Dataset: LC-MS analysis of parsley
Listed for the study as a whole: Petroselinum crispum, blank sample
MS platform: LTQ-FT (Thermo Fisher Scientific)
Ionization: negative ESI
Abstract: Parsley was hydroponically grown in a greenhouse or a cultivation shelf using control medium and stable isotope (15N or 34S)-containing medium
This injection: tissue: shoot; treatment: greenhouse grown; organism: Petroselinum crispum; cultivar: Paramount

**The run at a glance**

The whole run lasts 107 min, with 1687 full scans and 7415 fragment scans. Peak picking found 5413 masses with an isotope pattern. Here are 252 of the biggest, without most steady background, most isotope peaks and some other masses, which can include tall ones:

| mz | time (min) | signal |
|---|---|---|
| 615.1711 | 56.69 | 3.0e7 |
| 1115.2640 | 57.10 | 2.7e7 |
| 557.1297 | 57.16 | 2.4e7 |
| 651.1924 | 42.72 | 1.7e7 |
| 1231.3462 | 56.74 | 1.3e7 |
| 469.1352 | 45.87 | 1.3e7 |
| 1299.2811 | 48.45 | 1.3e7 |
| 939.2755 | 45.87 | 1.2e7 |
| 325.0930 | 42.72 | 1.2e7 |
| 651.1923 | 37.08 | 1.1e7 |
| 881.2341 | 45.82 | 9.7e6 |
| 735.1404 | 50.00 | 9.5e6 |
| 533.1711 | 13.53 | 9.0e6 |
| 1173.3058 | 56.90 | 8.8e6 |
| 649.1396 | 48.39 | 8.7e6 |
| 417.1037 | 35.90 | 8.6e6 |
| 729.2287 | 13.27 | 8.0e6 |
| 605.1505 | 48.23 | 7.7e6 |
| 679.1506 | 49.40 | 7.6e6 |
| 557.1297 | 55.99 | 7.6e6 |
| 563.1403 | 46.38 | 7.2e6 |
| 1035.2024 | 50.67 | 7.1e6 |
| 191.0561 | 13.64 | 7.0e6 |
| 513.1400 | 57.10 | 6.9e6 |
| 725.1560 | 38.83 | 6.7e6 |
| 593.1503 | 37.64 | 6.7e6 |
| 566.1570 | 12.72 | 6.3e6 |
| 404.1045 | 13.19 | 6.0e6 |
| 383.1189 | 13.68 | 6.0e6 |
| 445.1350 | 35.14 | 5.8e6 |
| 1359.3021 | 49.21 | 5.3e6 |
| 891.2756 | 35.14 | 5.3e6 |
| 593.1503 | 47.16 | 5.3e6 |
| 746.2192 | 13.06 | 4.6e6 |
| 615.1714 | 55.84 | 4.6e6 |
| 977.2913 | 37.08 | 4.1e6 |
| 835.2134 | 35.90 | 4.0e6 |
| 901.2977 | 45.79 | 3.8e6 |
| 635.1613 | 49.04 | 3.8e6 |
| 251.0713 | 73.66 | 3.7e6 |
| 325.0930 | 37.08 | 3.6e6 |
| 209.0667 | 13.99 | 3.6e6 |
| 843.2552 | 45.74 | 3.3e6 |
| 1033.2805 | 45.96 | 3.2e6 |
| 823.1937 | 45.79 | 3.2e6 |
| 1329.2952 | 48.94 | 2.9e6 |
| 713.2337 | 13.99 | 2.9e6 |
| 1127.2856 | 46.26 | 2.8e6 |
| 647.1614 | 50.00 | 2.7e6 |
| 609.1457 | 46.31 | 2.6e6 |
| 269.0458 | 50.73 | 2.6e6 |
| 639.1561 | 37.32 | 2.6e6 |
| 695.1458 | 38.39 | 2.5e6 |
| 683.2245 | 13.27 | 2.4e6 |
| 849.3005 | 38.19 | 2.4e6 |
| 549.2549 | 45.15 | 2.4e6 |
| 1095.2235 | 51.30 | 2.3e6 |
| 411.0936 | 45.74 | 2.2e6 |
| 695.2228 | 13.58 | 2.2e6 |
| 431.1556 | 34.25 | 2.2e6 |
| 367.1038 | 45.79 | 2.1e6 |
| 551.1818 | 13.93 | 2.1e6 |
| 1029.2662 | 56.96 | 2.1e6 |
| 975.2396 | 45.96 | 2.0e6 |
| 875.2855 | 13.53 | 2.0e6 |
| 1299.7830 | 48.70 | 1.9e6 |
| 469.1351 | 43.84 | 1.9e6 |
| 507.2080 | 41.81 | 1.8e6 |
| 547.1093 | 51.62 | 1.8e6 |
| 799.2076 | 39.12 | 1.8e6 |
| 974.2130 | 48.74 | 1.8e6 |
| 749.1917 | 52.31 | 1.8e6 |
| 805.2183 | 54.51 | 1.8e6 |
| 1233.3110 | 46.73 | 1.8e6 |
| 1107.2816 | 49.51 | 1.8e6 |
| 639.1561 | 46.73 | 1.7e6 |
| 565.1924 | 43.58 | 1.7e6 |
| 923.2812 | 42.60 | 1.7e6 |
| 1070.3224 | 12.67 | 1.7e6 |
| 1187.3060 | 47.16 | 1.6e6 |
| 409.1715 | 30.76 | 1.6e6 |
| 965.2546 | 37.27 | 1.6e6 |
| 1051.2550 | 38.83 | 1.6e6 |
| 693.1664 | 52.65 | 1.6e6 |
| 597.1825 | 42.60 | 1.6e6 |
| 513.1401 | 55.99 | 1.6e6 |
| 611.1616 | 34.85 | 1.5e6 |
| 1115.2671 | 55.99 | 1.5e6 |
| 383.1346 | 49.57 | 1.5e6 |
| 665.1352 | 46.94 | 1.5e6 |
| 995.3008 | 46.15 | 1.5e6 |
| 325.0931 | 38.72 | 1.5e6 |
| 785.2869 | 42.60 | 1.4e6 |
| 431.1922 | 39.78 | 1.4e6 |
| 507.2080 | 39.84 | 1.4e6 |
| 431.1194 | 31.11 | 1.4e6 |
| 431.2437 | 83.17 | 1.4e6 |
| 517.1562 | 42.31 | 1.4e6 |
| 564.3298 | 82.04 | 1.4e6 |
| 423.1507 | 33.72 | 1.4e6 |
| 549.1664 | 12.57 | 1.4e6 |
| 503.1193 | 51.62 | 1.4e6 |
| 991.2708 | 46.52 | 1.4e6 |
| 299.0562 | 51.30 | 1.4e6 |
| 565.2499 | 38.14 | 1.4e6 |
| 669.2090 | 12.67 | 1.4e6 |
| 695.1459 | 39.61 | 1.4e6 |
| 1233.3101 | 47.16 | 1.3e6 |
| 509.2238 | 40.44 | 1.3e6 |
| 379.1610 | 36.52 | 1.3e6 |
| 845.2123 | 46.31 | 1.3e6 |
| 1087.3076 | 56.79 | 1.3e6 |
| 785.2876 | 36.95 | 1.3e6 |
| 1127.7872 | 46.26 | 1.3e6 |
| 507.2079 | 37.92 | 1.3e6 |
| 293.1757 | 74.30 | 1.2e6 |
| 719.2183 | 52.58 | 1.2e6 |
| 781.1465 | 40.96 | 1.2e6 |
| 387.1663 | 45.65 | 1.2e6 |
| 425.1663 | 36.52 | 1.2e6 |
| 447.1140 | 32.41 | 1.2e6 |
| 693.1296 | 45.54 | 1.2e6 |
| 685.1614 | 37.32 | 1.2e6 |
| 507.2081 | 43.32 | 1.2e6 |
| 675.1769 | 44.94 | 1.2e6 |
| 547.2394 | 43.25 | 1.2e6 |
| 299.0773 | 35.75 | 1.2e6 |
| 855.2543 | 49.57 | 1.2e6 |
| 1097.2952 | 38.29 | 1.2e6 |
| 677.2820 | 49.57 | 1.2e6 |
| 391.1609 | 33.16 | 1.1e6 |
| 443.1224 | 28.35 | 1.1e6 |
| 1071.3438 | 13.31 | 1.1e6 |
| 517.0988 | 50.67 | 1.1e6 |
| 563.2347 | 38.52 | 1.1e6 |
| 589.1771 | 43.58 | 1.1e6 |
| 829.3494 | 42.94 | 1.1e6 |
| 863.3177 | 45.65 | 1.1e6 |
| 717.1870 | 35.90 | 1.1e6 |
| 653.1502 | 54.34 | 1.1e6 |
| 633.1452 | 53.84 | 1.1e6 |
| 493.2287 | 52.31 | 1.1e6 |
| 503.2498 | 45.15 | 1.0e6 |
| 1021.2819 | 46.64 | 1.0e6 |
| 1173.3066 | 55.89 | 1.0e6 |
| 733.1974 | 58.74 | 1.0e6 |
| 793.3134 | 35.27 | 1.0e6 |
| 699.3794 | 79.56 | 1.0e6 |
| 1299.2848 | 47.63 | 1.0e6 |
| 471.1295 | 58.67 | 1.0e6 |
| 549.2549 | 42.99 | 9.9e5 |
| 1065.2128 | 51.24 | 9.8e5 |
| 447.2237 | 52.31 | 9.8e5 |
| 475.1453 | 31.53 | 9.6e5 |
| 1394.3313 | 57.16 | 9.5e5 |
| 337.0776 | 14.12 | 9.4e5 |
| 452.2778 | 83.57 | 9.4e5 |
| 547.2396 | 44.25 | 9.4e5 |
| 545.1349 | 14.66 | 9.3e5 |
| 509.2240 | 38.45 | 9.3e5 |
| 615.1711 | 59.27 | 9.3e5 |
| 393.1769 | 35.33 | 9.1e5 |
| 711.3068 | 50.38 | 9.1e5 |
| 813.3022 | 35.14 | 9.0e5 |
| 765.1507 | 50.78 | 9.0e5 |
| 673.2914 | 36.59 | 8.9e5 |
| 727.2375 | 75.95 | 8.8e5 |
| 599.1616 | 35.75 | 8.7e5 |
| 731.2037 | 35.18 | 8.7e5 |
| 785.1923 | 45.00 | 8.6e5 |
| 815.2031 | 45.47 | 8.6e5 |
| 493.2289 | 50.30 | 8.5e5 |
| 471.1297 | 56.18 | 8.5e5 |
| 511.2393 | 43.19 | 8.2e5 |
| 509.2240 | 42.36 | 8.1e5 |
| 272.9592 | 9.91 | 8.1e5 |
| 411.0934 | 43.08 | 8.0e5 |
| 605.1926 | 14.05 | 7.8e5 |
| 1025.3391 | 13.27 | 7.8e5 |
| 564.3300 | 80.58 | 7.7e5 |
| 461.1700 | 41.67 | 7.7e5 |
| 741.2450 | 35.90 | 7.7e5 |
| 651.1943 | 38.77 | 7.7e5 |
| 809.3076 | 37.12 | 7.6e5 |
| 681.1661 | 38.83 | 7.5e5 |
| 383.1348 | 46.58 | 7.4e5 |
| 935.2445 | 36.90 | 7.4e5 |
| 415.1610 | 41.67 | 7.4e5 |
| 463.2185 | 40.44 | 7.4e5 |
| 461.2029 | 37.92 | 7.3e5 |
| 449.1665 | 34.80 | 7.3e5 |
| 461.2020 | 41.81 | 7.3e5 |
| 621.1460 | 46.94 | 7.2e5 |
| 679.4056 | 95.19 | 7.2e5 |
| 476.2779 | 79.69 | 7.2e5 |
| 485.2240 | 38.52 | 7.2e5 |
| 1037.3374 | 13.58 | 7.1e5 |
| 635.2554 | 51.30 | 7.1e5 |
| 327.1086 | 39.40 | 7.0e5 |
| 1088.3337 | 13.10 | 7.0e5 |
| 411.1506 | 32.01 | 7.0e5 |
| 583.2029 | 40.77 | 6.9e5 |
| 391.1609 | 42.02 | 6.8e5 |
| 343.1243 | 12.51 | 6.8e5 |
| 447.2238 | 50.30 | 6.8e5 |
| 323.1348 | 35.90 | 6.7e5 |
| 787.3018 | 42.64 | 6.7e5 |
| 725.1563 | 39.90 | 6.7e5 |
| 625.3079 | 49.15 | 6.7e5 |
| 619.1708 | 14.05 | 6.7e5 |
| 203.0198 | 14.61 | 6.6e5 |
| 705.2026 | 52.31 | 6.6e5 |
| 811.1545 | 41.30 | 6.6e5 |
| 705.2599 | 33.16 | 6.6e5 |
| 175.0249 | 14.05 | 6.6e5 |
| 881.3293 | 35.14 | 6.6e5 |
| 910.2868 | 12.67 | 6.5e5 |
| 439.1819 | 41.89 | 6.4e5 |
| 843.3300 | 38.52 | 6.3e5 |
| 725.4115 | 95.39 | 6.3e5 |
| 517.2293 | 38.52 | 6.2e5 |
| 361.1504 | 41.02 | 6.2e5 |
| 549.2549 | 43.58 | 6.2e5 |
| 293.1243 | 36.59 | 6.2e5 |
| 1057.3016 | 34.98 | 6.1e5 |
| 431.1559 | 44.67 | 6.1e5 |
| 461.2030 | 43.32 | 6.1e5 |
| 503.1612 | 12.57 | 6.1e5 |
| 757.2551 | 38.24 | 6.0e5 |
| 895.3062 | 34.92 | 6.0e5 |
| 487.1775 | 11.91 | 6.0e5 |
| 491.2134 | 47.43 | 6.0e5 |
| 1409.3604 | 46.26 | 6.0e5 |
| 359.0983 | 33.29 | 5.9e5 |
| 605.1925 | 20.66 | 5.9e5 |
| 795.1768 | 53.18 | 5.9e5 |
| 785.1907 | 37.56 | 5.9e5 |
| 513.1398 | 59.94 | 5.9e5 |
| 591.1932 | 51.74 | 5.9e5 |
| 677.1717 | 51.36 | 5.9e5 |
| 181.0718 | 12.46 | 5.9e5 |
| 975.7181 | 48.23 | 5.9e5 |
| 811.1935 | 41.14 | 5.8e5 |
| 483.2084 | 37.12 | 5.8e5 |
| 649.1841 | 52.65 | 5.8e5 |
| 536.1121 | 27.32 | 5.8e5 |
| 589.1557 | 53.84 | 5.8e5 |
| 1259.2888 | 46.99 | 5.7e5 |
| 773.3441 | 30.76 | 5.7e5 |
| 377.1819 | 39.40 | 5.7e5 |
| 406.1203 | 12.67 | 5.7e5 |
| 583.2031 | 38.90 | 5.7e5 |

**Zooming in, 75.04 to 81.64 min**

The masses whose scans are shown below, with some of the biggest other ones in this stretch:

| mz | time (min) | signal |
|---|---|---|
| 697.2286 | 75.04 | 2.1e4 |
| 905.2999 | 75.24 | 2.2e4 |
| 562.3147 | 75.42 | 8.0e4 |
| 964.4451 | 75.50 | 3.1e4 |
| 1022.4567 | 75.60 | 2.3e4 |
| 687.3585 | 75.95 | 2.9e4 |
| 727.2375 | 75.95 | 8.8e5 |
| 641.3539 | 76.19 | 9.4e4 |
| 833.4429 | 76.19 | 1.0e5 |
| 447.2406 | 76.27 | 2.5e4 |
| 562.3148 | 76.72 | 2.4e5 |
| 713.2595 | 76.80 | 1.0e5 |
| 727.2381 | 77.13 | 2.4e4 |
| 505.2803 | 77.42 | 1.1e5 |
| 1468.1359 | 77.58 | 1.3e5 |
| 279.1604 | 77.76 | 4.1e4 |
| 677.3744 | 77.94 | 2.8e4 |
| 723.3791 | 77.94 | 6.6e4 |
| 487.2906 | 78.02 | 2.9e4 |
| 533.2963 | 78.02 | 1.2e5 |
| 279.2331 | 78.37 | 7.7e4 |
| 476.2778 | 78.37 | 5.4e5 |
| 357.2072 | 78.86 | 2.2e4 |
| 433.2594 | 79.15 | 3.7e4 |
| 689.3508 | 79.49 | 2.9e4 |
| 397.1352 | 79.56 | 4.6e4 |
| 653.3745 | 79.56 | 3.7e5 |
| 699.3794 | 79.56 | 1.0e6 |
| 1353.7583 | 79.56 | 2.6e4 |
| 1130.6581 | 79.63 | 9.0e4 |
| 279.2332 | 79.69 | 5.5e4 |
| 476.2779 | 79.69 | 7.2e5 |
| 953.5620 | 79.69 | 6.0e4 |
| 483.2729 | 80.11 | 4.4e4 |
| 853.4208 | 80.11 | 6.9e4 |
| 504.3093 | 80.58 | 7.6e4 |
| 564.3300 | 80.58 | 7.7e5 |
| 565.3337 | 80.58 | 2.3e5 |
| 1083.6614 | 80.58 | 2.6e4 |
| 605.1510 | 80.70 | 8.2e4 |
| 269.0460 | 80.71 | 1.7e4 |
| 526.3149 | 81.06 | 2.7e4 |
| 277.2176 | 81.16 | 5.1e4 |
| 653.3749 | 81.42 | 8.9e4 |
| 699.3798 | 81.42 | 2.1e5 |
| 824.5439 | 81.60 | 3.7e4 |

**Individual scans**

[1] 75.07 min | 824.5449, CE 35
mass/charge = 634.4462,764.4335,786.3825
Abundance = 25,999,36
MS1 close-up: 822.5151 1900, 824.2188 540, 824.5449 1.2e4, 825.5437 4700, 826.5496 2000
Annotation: Ion formula probably C45H79NO10P-. Some main peaks are unassigned, so the spectrum may be mixed.

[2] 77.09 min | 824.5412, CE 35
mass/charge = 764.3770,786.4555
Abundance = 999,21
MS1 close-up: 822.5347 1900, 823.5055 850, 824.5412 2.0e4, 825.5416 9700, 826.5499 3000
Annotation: Ion formula probably C45H79NO10P-. This scan alone may not settle the call. Some main peaks are unassigned, so the spectrum may be mixed.

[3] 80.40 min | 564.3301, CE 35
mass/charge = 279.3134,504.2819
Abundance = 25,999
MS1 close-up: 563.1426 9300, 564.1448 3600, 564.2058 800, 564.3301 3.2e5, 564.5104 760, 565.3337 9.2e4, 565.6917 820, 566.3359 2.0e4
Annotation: Ion formula probably C27H51NO9P-. This scan alone may not settle the call.

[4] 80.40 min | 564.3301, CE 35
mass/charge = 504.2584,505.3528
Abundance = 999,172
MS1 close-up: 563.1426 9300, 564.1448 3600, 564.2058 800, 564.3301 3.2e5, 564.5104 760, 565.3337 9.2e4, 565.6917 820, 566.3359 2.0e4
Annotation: Ion formula probably C27H51NO9P-. This scan alone may not settle the call. Some main peaks are unassigned, so the spectrum may be mixed.

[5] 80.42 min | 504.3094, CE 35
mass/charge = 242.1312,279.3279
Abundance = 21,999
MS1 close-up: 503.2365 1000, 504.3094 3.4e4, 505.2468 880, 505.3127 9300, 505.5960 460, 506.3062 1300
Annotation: Ion formula probably C25H47NO7P-. This scan alone may not settle the call.

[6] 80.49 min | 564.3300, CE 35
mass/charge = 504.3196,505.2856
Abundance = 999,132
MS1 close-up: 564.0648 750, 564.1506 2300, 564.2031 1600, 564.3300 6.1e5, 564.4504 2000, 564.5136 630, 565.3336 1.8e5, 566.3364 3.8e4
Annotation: Ion formula probably C27H51NO9P-. This scan alone may not settle the call.

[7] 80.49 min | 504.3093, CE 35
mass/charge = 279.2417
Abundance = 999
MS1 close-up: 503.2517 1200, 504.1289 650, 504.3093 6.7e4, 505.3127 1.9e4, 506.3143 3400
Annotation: Ion formula probably C25H47NO7P-. This scan alone may not settle the call.

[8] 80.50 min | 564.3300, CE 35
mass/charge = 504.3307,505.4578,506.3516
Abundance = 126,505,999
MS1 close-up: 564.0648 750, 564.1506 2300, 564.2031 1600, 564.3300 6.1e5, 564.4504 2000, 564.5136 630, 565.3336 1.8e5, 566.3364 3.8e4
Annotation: Ion formula probably C27H51NO9P-. This scan alone may not settle the call. Some main peaks are unassigned, so the spectrum may be mixed.

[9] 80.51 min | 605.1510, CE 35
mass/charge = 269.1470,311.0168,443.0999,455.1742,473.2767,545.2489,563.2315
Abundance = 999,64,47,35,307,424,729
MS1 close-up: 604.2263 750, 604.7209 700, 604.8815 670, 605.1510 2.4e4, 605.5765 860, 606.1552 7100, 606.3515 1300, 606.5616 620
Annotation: Ion formula probably C28H29O15-. This scan alone may not settle the call. Some main peaks are unassigned, so the spectrum may be mixed.

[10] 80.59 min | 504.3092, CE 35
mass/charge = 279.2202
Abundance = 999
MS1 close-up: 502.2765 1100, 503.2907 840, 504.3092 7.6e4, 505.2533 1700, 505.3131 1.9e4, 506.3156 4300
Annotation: Ion formula probably C25H47NO7P-. This scan alone may not settle the call. Estimated probability 0.71.
Candidates for C25H48NO7P [M-H]-, with the chance of each: CCCCCC=CCC=CCCCCCCCC(=O)OC(CO)COP(=O)(O)OCCN(C)C, p=11%; something else, p=89%
Fragment ions: 279.2202 = C17H29NO2-•

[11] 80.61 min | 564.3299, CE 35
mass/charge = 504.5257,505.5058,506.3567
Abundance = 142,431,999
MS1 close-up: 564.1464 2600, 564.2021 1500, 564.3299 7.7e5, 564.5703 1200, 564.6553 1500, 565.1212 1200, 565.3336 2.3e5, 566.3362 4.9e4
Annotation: Ion formula probably C27H51NO9P-. This scan alone may not settle the call. Some main peaks are unassigned, so the spectrum may be mixed.

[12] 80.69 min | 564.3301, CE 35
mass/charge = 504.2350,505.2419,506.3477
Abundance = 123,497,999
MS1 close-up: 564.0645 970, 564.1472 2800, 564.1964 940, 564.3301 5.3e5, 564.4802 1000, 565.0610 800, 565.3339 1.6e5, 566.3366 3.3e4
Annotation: Ion formula probably C27H51NO9P-. This scan alone may not settle the call.

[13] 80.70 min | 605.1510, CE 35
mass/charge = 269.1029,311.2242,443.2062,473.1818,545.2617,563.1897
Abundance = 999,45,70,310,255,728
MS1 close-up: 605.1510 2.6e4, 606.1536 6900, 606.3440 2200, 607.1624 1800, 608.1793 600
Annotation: Ion formula probably C28H29O15-. This scan alone may not settle the call. Estimated probability 0.84.
Fragment ions: 473.1818 = C25H29O9-; 269.1029 = C13H17O6-

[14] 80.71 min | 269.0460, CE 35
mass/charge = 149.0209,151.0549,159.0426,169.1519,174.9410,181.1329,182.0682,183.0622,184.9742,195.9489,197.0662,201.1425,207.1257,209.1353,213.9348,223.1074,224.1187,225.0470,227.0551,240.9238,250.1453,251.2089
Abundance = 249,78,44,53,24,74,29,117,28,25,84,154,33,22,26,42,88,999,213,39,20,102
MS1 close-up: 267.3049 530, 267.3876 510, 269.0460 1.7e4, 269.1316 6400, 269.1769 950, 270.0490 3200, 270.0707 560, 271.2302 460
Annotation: Ion formula probably C15H9O5-. Possibly formed in the source. Some main peaks are unassigned, so the spectrum may be mixed.

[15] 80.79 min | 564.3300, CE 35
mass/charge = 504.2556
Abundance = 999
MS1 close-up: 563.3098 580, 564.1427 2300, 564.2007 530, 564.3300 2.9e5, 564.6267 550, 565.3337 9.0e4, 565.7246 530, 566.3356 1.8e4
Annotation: Ion formula probably C27H51NO9P-. This scan alone may not settle the call. Some main peaks are unassigned, so the spectrum may be mixed.

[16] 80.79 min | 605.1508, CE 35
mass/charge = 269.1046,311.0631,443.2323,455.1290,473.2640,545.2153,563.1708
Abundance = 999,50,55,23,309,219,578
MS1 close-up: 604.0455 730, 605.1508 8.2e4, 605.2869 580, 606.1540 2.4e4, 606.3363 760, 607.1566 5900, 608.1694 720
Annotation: Ion formula probably C28H29O15-. This scan alone may not settle the call. Some main peaks are unassigned, so the spectrum may be mixed.

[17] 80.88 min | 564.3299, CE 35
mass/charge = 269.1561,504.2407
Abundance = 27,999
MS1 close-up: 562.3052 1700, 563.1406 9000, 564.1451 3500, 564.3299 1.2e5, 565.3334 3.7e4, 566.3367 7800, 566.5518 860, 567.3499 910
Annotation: Ion formula probably C27H51NO9P-. This scan alone may not settle the call. Some main peaks are unassigned, so the spectrum may be mixed.

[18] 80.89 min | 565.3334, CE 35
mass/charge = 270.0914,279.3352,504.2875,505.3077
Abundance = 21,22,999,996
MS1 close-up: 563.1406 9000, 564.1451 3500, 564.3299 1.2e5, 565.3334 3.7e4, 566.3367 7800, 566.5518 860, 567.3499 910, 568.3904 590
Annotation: A weak lead: LPC 18:2, C26H50NO7P, [M+HCOO]-. What was isolated is the M+1 isotope of that ion. Estimated probability 0.66.

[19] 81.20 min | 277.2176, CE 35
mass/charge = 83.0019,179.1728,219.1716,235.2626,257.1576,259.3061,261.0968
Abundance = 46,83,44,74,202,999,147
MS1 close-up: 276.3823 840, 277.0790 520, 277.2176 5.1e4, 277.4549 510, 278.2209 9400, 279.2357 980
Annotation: Ion formula probably C18H29O2-. This scan alone may not settle the call. Some main peaks are unassigned, so the spectrum may be mixed.

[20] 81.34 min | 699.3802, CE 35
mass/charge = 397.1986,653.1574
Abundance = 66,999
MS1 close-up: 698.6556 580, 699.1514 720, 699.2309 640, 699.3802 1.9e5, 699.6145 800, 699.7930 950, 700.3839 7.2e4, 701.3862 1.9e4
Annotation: Ion formula probably C32H59O16-. This ion alone may not settle the call. Some main peaks are unassigned, so the spectrum may be mixed.

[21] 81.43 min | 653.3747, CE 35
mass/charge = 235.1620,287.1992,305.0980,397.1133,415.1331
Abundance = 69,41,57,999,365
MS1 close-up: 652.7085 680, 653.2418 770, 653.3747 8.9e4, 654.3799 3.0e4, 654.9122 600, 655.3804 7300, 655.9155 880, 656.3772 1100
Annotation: Ion formula probably C31H57O14-. This scan alone may not settle the call. Some main peaks are unassigned, so the spectrum may be mixed.

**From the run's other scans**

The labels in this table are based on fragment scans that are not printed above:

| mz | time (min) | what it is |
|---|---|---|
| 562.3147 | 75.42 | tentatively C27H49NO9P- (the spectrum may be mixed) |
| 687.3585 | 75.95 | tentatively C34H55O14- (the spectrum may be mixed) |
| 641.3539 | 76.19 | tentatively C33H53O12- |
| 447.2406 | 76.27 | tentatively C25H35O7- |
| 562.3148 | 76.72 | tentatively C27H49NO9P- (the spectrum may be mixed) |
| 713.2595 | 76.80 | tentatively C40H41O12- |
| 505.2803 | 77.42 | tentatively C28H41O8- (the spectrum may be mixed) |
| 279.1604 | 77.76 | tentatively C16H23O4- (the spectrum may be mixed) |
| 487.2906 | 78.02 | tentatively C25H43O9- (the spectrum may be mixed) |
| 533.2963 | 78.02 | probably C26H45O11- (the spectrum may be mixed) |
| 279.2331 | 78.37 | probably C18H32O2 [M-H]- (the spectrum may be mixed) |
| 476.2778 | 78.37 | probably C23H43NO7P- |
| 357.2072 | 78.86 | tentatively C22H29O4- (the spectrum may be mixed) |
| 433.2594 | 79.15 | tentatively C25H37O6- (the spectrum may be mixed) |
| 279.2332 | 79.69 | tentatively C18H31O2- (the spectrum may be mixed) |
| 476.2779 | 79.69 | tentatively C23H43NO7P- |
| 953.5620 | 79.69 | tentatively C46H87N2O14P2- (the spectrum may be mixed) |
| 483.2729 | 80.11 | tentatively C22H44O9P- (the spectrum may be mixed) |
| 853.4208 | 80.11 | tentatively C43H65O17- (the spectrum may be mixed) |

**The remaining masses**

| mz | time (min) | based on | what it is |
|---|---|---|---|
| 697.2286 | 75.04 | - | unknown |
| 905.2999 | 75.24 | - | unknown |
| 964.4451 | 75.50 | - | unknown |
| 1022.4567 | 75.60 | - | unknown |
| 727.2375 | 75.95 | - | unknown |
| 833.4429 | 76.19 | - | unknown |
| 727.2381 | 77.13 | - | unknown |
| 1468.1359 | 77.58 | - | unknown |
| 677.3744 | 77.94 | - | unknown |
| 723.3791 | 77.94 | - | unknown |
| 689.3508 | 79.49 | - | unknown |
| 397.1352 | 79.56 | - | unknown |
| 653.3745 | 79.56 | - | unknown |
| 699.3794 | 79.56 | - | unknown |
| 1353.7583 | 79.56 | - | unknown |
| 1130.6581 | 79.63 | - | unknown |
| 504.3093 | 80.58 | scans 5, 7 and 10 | tentatively C25H47NO7P- |
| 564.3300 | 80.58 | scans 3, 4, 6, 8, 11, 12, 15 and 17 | tentatively C27H51NO9P- |
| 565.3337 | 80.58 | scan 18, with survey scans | probably an isotope peak of 564.3300 |
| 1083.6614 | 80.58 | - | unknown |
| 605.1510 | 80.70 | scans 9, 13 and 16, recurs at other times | tentatively C28H29O15- (the spectrum may be mixed) (perhaps background, or a peak's tail) |
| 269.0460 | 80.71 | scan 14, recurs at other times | tentatively C15H9O5- (the spectrum may be mixed) (perhaps background, or a peak's tail) |
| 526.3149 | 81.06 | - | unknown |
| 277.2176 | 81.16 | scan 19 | tentatively C18H29O2- (the spectrum may be mixed) |
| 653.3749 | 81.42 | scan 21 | tentatively C31H57O14- (the spectrum may be mixed) |
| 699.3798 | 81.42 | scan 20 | tentatively C32H59O16- (the spectrum may be mixed) |
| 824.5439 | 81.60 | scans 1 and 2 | tentatively C45H79NO10P- (the spectrum may be mixed) |